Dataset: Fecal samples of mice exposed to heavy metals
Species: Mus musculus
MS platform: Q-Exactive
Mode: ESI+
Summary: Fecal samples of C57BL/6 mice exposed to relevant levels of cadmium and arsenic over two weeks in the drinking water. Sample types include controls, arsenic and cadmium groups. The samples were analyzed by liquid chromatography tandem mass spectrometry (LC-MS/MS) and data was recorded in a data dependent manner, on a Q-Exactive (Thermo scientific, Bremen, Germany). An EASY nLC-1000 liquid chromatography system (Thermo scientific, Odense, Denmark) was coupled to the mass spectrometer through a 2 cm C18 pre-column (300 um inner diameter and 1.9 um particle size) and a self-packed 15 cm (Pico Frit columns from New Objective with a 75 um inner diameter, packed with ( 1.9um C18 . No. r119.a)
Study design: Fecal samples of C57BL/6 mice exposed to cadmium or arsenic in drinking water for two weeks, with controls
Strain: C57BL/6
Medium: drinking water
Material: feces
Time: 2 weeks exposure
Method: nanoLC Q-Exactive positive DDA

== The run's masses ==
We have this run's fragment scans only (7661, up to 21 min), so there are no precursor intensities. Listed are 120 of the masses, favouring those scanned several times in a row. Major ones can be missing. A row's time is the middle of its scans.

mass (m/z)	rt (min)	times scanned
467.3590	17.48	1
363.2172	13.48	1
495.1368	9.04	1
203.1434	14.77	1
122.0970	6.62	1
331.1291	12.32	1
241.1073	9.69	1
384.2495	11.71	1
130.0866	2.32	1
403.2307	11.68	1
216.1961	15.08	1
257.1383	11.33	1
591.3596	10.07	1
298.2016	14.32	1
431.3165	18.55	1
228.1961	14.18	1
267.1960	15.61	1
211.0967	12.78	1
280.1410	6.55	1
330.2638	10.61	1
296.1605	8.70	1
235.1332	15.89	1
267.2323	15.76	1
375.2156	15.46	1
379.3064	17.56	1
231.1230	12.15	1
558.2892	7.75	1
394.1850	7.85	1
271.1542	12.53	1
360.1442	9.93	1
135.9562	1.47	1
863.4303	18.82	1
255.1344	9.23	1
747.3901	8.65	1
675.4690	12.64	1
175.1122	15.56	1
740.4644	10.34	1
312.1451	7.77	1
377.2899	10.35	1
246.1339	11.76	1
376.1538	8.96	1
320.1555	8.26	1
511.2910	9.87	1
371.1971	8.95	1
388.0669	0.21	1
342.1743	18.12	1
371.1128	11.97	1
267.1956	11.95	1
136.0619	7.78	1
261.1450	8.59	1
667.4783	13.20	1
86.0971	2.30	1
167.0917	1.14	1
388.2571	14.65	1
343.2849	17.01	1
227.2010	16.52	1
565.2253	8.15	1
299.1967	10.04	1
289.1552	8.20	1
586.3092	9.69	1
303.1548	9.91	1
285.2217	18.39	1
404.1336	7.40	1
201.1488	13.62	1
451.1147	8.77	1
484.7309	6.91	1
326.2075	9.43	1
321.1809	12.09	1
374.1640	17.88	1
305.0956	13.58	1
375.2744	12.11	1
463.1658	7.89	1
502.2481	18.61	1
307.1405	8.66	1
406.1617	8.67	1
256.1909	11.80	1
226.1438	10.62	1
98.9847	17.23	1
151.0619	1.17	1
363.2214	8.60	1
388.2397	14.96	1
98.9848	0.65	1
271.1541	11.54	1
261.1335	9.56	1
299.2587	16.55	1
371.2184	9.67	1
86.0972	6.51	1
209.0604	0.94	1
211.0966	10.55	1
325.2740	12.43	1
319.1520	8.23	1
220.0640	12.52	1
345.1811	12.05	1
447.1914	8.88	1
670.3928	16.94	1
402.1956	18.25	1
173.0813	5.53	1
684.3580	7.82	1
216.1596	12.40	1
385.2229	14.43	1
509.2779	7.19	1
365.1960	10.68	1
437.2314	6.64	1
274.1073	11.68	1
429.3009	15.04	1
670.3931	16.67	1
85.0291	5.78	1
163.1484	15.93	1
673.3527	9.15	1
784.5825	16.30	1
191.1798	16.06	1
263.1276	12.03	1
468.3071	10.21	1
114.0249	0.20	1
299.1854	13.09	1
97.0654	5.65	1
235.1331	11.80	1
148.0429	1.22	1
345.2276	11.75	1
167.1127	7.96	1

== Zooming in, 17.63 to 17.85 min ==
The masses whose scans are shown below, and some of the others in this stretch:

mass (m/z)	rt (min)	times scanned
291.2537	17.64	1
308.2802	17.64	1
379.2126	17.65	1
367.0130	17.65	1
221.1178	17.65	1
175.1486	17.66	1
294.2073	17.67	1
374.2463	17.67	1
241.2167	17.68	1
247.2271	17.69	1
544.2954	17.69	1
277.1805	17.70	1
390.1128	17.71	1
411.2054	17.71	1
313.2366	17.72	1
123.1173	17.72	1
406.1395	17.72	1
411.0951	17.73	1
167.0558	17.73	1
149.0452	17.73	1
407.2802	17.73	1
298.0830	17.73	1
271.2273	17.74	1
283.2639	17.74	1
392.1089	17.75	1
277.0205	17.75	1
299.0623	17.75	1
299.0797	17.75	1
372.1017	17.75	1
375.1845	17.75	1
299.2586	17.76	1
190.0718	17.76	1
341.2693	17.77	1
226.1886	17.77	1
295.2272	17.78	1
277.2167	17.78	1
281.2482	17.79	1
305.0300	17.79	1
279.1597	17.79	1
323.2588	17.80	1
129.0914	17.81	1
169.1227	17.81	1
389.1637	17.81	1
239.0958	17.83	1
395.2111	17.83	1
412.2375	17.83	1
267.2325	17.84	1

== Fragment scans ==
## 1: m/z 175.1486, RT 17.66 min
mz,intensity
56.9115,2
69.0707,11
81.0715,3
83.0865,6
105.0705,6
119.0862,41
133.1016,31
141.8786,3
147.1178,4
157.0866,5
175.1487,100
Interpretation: Composition C13H19+; not identified further. Confidence 1.00.
Peak assignments:
- 69.0707 = C5H9+
- 83.0865 = C6H11+ (loss of C7H8)
- 105.0705 = C8H9+ (loss of C5H10)
- 119.0862 = C9H11+ (loss of C4H8)
- 133.1016 = C10H13+ (loss of C3H6)
- 147.1178 = C11H15+ (loss of C2H4)
- 175.1487 = precursor
Ranked candidates for C13H20O [M+H-H2O]+:
- 2,5,5-trimethyl-1,3,6,7-tetrahydronaphthalen-2-ol, CC1(O)CC=C2C(=CCCC2(C)C)C1, p=0.12
- CC1=CC2=CC(O)CC(C)(C)C2CC1 (in silico), p=0.03
- other, p=0.85

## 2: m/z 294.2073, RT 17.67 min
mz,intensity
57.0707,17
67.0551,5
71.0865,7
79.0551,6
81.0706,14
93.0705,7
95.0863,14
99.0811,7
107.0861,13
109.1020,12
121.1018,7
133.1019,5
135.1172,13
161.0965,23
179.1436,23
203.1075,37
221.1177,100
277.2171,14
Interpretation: Likely formula C17H24O3 ([M+NH4]+, ion C17H28NO3+). Confidence 0.95.
Peak assignments:
- 57.0707 = C4H9+
- 67.0551 = C5H7+
- 71.0865 = C5H11+
- 79.0551 = C6H7+
- 81.0706 = C6H9+
- 93.0705 = C7H9+
- 95.0863 = C7H11+
- 99.0811 = C6H11O+
- 107.0861 = C8H11+
- 109.1020 = C8H13+
- 121.1018 = C9H13+
- 133.1019 = C10H13+
- 135.1172 = C10H15+
- 161.0965 = C11H13O+
- 179.1436 = C12H19O+
- 221.1177 = C13H17O3+ (loss of C4H11N)

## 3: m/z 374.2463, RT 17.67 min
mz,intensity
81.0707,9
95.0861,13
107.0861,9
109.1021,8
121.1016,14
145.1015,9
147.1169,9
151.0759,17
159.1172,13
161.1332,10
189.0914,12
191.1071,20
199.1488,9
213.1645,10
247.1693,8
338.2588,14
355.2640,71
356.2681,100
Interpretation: Small ions: 161.1332 C12H17+, 159.1172 C12H15+, 147.1169 C11H15+, 145.1015 C11H13+, 121.1016 C9H13+, 109.1021 C8H13+, 107.0861 C8H11+, 95.0861 C7H11+, 81.0707 C6H9+.

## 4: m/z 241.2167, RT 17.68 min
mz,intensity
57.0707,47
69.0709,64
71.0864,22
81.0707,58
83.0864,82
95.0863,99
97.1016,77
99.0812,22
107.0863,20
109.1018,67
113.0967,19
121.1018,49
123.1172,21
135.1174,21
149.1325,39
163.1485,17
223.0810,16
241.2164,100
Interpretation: Composition C15H29O2+; not identified further. Confidence 0.99.
Peak assignments:
- 57.0707 = C4H9+
- 69.0709 = C5H9+
- 71.0864 = C5H11+
- 81.0707 = C6H9+
- 83.0864 = C6H11+
- 95.0863 = C7H11+
- 97.1016 = C7H13+
- 99.0812 = C6H11O+
- 107.0863 = C8H11+
- 109.1018 = C8H13+
- 113.0967 = C7H13O+
- 121.1018 = C9H13+
- 123.1172 = C9H15+
- 163.1485 = C12H19+
- 241.2164 = precursor

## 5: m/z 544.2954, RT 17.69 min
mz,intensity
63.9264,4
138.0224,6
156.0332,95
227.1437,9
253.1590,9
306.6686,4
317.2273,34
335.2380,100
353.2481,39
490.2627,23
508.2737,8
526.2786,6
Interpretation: Likely formula C27H45NO8S ([M+H]+, ion C27H46NO8S+). Confidence 0.86.
Peak assignments:
- 138.0224 = C3H8NO3S+
- 156.0332 = C3H10NO4S+
- 227.1437 = C16H19O+
- 253.1590 = C18H21O+
- 317.2273 = C24H29+
- 335.2380 = C24H31O+
- 353.2481 = C24H33O2+
- 490.2627 = C27H40NO5S+ (loss of 3 H2O)
- 508.2737 = C27H42NO6S+ (loss of 2 H2O)
Ranked candidates:
- CC(CCC(=O)NC(CO)CS(=O)(=O)O)C1CCC2C3C(=O)CC4CC(O)CCC4(C)C3CC(O)C12C as [M+H]+ (in silico), p=0.17
- CC(CCC(=O)NC(CO)CS(=O)(=O)O)C1C(O)C(O)C2C3CC(O)C4CC(O)CCC4(C)C3CCC12C as [M+H-H2O]+, p=0.04
- other, p=0.79

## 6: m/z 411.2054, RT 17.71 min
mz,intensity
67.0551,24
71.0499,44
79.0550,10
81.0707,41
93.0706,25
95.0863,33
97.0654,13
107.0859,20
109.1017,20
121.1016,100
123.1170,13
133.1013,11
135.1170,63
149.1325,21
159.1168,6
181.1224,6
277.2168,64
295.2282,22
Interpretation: Small ions: 159.1168 C12H15+, 149.1325 C11H17+, 135.1170 C10H15+, 133.1013 C10H13+, 123.1170 C9H15+, 121.1016 C9H13+, 109.1017 C8H13+, 107.0859 C8H11+, 97.0654 C6H9O+, 95.0863 C7H11+, 93.0706 C7H9+, 81.0707 C6H9+, 79.0550 C6H7+, 71.0499 C4H7O+, 67.0551 C5H7+.

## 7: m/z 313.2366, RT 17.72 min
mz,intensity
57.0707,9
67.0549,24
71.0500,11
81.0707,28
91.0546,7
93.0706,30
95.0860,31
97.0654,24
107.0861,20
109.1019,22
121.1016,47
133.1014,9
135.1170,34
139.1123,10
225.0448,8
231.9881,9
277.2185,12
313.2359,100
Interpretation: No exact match. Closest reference: FA 18:1;O2 ([M+H]+ 315.2530), shifted by -2.0157 (-H2). 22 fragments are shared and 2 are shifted. That gives C18H32O4 ([M+H]+). The link is tentative.
Peak assignments:
- 57.0707 = C4H9+
- 67.0549 = C5H7+
- 71.0500 = C4H7O+
- 81.0707 = C6H9+
- 91.0546 = C7H7+
- 93.0706 = C7H9+
- 95.0860 = C7H11+
- 97.0654 = C6H9O+
- 107.0861 = C8H11+
- 109.1019 = C8H13+
- 121.1016 = C9H13+
- 133.1014 = C10H13+
- 135.1170 = C10H15+
- 139.1123 = C9H15O+
- 277.2185 = C18H29O2+ (loss of 2 H2O)
- 313.2359 = precursor

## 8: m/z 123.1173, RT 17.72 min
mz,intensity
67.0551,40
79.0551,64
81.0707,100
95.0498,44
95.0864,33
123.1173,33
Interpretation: Composition C9H15+; not identified further. Confidence 1.00.
Peak assignments:
- 67.0551 = C5H7+ (loss of C4H8)
- 79.0551 = C6H7+ (loss of C3H8)
- 81.0707 = C6H9+ (loss of C3H6)
- 95.0864 = C7H11+ (loss of C2H4)
- 123.1173 = precursor

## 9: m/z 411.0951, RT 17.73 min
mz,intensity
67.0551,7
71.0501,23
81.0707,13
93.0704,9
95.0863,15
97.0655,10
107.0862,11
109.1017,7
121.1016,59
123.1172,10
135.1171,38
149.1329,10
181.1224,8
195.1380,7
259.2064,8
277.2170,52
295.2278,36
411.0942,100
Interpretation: Small ions: 149.1329 C11H17+, 135.1171 C10H15+, 123.1172 C9H15+, 121.1016 C9H13+, 109.1017 C8H13+, 107.0862 C8H11+, 97.0655 C6H9O+, 95.0863 C7H11+, 93.0704 C7H9+, 81.0707 C6H9+, 71.0501 C4H7O+, 67.0551 C5H7+.

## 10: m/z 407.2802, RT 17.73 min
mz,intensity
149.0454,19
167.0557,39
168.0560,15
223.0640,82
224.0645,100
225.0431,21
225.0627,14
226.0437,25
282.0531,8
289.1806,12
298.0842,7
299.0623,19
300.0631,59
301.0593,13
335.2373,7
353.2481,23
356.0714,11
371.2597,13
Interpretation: Likely formula C24H38O5 ([M+H]+, ion C24H39O5+). Much of the strong signal is not assigned to this ion.

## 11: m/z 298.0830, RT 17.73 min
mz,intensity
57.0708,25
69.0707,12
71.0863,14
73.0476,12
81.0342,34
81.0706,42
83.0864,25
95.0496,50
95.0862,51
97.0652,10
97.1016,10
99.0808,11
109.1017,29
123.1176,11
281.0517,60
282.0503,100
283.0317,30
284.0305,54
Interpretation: Small ions: 123.1176 C9H15+, 109.1017 C8H13+, 97.1016 C7H13+, 97.0652 C6H9O+, 95.0862 C7H11+, 95.0496 C6H7O+, 83.0864 C6H11+, 81.0706 C6H9+, 81.0342 C5H5O+, 71.0863 C5H11+, 69.0707 C5H9+, 57.0708 C4H9+.

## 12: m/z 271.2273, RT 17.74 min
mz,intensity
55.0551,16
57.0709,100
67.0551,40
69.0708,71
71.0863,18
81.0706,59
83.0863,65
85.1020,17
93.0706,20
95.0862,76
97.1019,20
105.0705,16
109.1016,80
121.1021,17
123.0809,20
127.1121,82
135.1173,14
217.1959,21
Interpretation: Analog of FA 16:1; mass difference +15.9949, +O. (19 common, 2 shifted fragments) So [M+H]+ of C16H30O3. Suggests an extra oxygen (hydroxylated or oxidized form). The formula is firmer than the structure.
Peak assignments:
- 55.0551 = C4H7+
- 57.0709 = C4H9+
- 67.0551 = C5H7+
- 69.0708 = C5H9+
- 71.0863 = C5H11+
- 81.0706 = C6H9+
- 83.0863 = C6H11+
- 85.1020 = C6H13+
- 93.0706 = C7H9+
- 95.0862 = C7H11+
- 97.1019 = C7H13+
- 109.1016 = C8H13+
- 121.1021 = C9H13+
- 123.0809 = C8H11O+
- 127.1121 = C8H15O+
- 135.1173 = C10H15+

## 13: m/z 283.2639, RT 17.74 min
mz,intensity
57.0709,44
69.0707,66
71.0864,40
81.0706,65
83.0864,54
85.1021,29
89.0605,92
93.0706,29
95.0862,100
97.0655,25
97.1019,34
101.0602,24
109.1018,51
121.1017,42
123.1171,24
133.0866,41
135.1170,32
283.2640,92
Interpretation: Likely formula C18H34O2 ([M+H]+, ion C18H35O2+). Confidence 0.82.
Peak assignments:
- 57.0709 = C4H9+
- 69.0707 = C5H9+
- 71.0864 = C5H11+
- 81.0706 = C6H9+
- 83.0864 = C6H11+
- 85.1021 = C6H13+
- 93.0706 = C7H9+
- 95.0862 = C7H11+
- 97.0655 = C6H9O+
- 97.1019 = C7H13+
- 101.0602 = C5H9O2+
- 109.1018 = C8H13+
- 121.1017 = C9H13+
- 123.1171 = C9H15+
- 135.1170 = C10H15+
- 283.2640 = precursor

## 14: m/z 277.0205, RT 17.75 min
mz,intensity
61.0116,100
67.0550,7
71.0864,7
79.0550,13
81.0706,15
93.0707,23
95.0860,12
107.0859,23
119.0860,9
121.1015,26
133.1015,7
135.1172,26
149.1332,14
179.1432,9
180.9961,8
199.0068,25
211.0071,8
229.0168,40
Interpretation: Neutral losses: CH4S to 229.0168. Tentative formulas, best first: C10H13O5S2+, score 0.78. Top candidate: [M+H]+ of C10H12O5S2. Under C10H13O5S2+: peaks explained: 229.0168 C9H9O5S+, 211.0071 C9H7O4S+, 199.0068 C8H7O4S+, 180.9961 C8H5O3S+, 133.1015 C10H13+, 121.1015 C9H13+, 119.0860 C9H11+, 107.0859 C8H11+, 95.0860 C7H11+, 93.0707 C7H9+, 81.0706 C6H9+, 79.0550 C6H7+, 67.0550 C5H7+, 61.0116 C2H5S+.

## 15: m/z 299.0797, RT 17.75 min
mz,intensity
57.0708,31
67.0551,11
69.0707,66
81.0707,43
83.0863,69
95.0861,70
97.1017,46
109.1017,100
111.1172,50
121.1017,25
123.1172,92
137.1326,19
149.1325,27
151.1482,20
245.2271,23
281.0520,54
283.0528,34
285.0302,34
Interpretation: Small ions: 123.1172 C9H15+, 121.1017 C9H13+, 111.1172 C8H15+, 109.1017 C8H13+, 97.1017 C7H13+, 95.0861 C7H11+, 83.0863 C6H11+, 81.0707 C6H9+, 69.0707 C5H9+, 67.0551 C5H7+, 57.0708 C4H9+.

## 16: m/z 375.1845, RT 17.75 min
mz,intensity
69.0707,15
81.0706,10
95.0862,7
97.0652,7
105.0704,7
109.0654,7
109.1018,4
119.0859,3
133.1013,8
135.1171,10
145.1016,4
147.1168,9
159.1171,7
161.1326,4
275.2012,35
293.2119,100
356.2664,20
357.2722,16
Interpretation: Small ions: 159.1171 C12H15+, 147.1168 C11H15+, 135.1171 C10H15+, 133.1013 C10H13+, 109.0654 C7H9O+, 105.0704 C8H9+, 95.0862 C7H11+, 81.0706 C6H9+, 69.0707 C5H9+.

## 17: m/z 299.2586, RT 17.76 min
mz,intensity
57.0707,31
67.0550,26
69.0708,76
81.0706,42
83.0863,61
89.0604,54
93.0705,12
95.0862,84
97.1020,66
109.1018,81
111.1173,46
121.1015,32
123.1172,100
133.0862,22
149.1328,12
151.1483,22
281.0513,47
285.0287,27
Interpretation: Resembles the [M+H-H2O]+ spectrum of FA 18:1 (m/z 265.2526); the precursor differs by +H2O2. 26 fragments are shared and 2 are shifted. Ion formula C18H35O3+. The link is tentative.
Peak assignments:
- 57.0707 = C4H9+
- 67.0550 = C5H7+
- 69.0708 = C5H9+
- 81.0706 = C6H9+
- 83.0863 = C6H11+
- 93.0705 = C7H9+
- 95.0862 = C7H11+
- 97.1020 = C7H13+
- 109.1018 = C8H13+
- 111.1173 = C8H15+
- 121.1015 = C9H13+
- 123.1172 = C9H15+
- 149.1328 = C11H17+
- 151.1483 = C11H19+

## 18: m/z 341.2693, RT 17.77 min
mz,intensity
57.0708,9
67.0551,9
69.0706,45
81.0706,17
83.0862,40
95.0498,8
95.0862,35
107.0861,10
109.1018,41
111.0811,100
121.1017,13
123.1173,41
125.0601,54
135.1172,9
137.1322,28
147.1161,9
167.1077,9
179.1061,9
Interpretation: Likely formula C20H36O4 ([M+H]+, ion C20H37O4+). Confidence 0.81.
Peak assignments:
- 57.0708 = C4H9+
- 67.0551 = C5H7+
- 69.0706 = C5H9+
- 81.0706 = C6H9+
- 83.0862 = C6H11+
- 95.0498 = C6H7O+
- 95.0862 = C7H11+
- 107.0861 = C8H11+
- 109.1018 = C8H13+
- 111.0811 = C7H11O+
- 121.1017 = C9H13+
- 123.1173 = C9H15+
- 125.0601 = C7H9O2+
- 135.1172 = C10H15+
- 137.1322 = C10H17+
- 167.1077 = C10H15O2+

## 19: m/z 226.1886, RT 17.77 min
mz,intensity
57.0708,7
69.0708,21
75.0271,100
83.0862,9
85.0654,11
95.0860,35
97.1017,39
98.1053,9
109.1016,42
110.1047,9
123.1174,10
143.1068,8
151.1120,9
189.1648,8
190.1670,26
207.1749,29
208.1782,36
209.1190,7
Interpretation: Composition C14H25O2+; not identified further. The selected precursor is its M+1 isotope peak. Confidence 0.97.

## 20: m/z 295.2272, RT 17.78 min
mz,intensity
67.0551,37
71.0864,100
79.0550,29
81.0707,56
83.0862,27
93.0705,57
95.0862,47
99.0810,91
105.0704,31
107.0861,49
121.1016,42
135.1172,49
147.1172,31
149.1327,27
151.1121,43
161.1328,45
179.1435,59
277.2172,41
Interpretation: Composition C18H31O3+; not identified further. Confidence 1.00.
Peak assignments:
- 67.0551 = C5H7+
- 71.0864 = C5H11+
- 79.0550 = C6H7+
- 81.0707 = C6H9+
- 83.0862 = C6H11+
- 93.0705 = C7H9+
- 95.0862 = C7H11+
- 99.0810 = C6H11O+
- 105.0704 = C8H9+
- 107.0861 = C8H11+
- 121.1016 = C9H13+
- 135.1172 = C10H15+
- 147.1172 = C11H15+
- 149.1327 = C11H17+
- 151.1121 = C10H15O+
- 161.1328 = C12H17+
- 179.1435 = C12H19O+
- 277.2172 = C18H29O2+ (loss of H2O)

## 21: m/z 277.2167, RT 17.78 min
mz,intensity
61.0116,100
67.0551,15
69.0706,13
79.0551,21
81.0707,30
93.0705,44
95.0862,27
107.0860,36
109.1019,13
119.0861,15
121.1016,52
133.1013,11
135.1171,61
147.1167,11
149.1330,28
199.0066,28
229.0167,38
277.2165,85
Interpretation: Composition C18H29O2+; not identified further. Confidence 1.00.
Peak assignments:
- 67.0551 = C5H7+
- 69.0706 = C5H9+
- 79.0551 = C6H7+
- 81.0707 = C6H9+
- 93.0705 = C7H9+
- 95.0862 = C7H11+
- 107.0860 = C8H11+
- 109.1019 = C8H13+
- 119.0861 = C9H11+
- 121.1016 = C9H13+
- 133.1013 = C10H13+
- 135.1171 = C10H15+
- 147.1167 = C11H15+
- 149.1330 = C11H17+
- 277.2165 = precursor

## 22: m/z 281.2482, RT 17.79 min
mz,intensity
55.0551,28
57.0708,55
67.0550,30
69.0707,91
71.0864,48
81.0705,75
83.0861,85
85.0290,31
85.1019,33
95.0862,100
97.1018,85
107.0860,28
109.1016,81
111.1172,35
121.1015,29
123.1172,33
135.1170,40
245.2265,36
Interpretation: Composition C18H33O2+; not identified further. Confidence 1.00.
Peak assignments:
- 55.0551 = C4H7+
- 57.0708 = C4H9+
- 67.0550 = C5H7+
- 69.0707 = C5H9+
- 71.0864 = C5H11+
- 81.0705 = C6H9+
- 83.0861 = C6H11+
- 85.0290 = C4H5O2+
- 85.1019 = C6H13+
- 95.0862 = C7H11+
- 97.1018 = C7H13+
- 107.0860 = C8H11+
- 109.1016 = C8H13+
- 111.1172 = C8H15+
- 121.1015 = C9H13+
- 123.1172 = C9H15+
- 135.1170 = C10H15+
- 245.2265 = C18H29+ (loss of 2 H2O)

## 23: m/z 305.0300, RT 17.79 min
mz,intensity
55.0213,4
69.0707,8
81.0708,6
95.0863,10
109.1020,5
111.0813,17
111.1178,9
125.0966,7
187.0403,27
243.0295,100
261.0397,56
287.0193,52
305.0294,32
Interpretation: Ion formula probably C14H9O8+. Confidence 0.88.
Peak assignments:
- 187.0403 = C11H7O3+
- 243.0295 = C13H7O5+ (loss of CH2O3)
- 261.0397 = C13H9O6+ (loss of CO2)
- 305.0294 = precursor

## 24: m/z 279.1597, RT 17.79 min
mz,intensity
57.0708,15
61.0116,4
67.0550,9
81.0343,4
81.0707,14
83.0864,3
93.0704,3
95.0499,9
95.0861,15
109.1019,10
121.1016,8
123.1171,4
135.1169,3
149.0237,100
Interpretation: [M+H]+ of C16H22O4; a weak lead is Dibutyl phthalate, CCCCOC(=O)c1ccccc1C(=O)OCCCC or something close to it. Confidence 0.65. Likely class: Benzene and substituted derivatives.
Peak assignments:
- 57.0708 = C4H9+
- 67.0550 = C5H7+
- 81.0343 = C5H5O+
- 81.0707 = C6H9+
- 95.0499 = C6H7O+
- 95.0861 = C7H11+
- 109.1019 = C8H13+
- 121.1016 = C9H13+
- 149.0237 = C8H5O3+

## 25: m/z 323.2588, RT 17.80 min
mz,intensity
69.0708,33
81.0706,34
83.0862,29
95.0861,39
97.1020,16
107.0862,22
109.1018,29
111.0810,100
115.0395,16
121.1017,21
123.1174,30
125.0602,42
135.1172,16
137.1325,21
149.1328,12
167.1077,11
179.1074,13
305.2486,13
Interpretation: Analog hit: FA 18:1 | [M+H-H2O]+ | delta +58.0055 | +C2H2O2. 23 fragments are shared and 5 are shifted. That gives C20H35O3+. Treat the relationship as a lead only.
Peak assignments:
- 69.0708 = C5H9+
- 81.0706 = C6H9+
- 83.0862 = C6H11+
- 95.0861 = C7H11+
- 97.1020 = C7H13+
- 107.0862 = C8H11+
- 109.1018 = C8H13+
- 111.0810 = C7H11O+
- 115.0395 = C5H7O3+
- 121.1017 = C9H13+
- 123.1174 = C9H15+
- 125.0602 = C7H9O2+
- 135.1172 = C10H15+
- 137.1325 = C10H17+
- 149.1328 = C11H17+
- 167.1077 = C10H15O2+
- 179.1074 = C11H15O2+
- 305.2486 = C20H33O2+ (loss of H2O)

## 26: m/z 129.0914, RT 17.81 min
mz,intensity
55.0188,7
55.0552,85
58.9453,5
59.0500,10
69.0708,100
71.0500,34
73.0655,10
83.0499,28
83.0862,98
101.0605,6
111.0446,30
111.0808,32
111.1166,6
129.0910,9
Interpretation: Likely formula C7H12O2 ([M+H]+, ion C7H13O2+). Confidence 0.90.
Peak assignments:
- 55.0188 = C3H3O+ (loss of C4H10O)
- 55.0552 = C4H7+ (loss of C3H6O2)
- 59.0500 = C3H7O+ (loss of C4H6O)
- 69.0708 = C5H9+ (loss of C2H4O2)
- 71.0500 = C4H7O+ (loss of C3H6O)
- 73.0655 = C4H9O+ (loss of C3H4O)
- 83.0499 = C5H7O+ (loss of C2H6O)
- 83.0862 = C6H11+ (loss of CH2O2)
- 101.0605 = C5H9O2+ (loss of C2H4)
- 111.0808 = C7H11O+ (loss of H2O)
- 129.0910 = precursor

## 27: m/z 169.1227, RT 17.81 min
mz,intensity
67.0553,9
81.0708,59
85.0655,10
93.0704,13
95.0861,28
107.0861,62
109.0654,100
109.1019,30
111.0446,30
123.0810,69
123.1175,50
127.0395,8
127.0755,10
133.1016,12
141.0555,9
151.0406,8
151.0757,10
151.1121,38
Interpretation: Likely formula C10H16O2 ([M+H]+, ion C10H17O2+). Confidence 0.93.
Peak assignments:
- 67.0553 = C5H7+
- 81.0708 = C6H9+ (loss of C4H8O2)
- 85.0655 = C5H9O+ (loss of C5H8O)
- 93.0704 = C7H9+ (loss of C3H8O2)
- 95.0861 = C7H11+ (loss of C3H6O2)
- 107.0861 = C8H11+ (loss of C2H6O2)
- 109.0654 = C7H9O+ (loss of C3H8O)
- 109.1019 = C8H13+ (loss of C2H4O2)
- 111.0446 = C6H7O2+ (loss of C4H10)
- 123.0810 = C8H11O+ (loss of C2H6O)
- 123.1175 = C9H15+ (loss of CH2O2)
- 127.0755 = C7H11O2+ (loss of C3H6)
- 133.1016 = C10H13+ (loss of 2 H2O)
- 151.1121 = C10H15O+ (loss of H2O)
Ranked candidates for C10H16O2 [M+H]+:
- diosphenol, CC1=C(O)C(=O)C(C(C)C)CC1, p=0.11
- Geranic acid, CC(C)=CCCC(C)=CC(=O)O, p=0.05
- Massoia lactone, CCCCCC1CC=CC(=O)O1, p=0.04
- other, p=0.80

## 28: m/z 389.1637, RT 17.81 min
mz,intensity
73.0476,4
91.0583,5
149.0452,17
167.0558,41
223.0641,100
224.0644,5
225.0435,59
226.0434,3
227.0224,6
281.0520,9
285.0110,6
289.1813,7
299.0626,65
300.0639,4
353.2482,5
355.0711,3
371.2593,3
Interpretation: Reads as siloxane background ion. Confidence 0.95.

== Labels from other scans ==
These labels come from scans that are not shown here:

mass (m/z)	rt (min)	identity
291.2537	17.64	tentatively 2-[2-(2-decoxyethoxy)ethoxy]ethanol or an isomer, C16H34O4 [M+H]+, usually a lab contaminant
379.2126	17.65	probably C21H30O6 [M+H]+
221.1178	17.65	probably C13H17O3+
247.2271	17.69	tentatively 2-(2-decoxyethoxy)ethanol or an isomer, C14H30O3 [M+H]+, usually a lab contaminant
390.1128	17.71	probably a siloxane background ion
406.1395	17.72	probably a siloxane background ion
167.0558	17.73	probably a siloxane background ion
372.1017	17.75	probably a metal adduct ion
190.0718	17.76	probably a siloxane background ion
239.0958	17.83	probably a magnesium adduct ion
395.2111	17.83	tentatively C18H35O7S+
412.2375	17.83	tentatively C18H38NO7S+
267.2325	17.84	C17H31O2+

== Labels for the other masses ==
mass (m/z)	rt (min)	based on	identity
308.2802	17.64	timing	probably [M+NH4]+ of the molecule that gives 291.2537 (tentatively 2-[2-(2-decoxyethoxy)ethoxy]ethanol or an isomer), usually a lab contaminant
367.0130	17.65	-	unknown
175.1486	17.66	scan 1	C13H19+
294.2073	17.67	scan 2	probably C17H24O3 [M+NH4]+
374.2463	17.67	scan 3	unknown
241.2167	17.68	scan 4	C15H29O2+
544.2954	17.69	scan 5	probably C27H45NO8S [M+H]+
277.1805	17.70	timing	probably [M+H]+ of the molecule that gives 294.2073 (C17H24O3)
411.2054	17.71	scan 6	unknown
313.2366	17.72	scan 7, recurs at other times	probably C18H32O4 [M+H]+ (perhaps background, or a peak's tail)
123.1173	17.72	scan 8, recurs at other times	C9H15+ (perhaps background, or a peak's tail)
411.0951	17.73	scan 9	unknown
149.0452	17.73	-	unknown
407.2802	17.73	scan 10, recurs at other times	probably C24H38O5 [M+H]+ (the spectrum may be mixed) (perhaps background, or a peak's tail)
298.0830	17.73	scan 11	unknown
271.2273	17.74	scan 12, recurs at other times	probably C16H30O3 [M+H]+ (perhaps background, or a peak's tail)
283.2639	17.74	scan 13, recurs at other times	probably C18H34O2 [M+H]+ (perhaps background, or a peak's tail)
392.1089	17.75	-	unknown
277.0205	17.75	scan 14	unknown
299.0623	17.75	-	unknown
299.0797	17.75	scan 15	unknown
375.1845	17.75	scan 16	unknown
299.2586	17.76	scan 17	C18H35O3+
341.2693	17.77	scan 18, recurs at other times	probably C20H36O4 [M+H]+ (perhaps background, or a peak's tail)
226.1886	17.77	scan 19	perhaps an isotope peak of C14H25O2+
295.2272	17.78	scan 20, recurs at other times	C18H31O3+ (perhaps background, or a peak's tail)
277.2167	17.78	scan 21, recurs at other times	C18H29O2+ (perhaps background, or a peak's tail)
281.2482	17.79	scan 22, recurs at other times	C18H33O2+ (perhaps background, or a peak's tail)
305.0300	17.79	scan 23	tentatively C14H9O8+
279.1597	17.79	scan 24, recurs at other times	tentatively Dibutyl phthalate or an isomer, C16H22O4 [M+H]+, usually a lab contaminant (perhaps background, or a peak's tail)
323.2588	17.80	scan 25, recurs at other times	C20H35O3+ (perhaps background, or a peak's tail)
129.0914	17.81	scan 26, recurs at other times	probably C7H12O2 [M+H]+ (perhaps background, or a peak's tail)
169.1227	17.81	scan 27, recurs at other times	probably C10H16O2 [M+H]+ (perhaps background, or a peak's tail)
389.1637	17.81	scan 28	probably a siloxane background ion

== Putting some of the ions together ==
- At 17.64 min, 2 masses probably come from one molecule, tentatively 2-[2-(2-decoxyethoxy)ethoxy]ethanol or an isomer (C16H34O4), usually a lab contaminant: 291.2537 [M+H]+ and 308.2802 [M+NH4]+.
- At 17.67 min, 2 masses probably come from one molecule, C17H24O3: 294.2073 [M+NH4]+ and 277.1805 [M+H]+.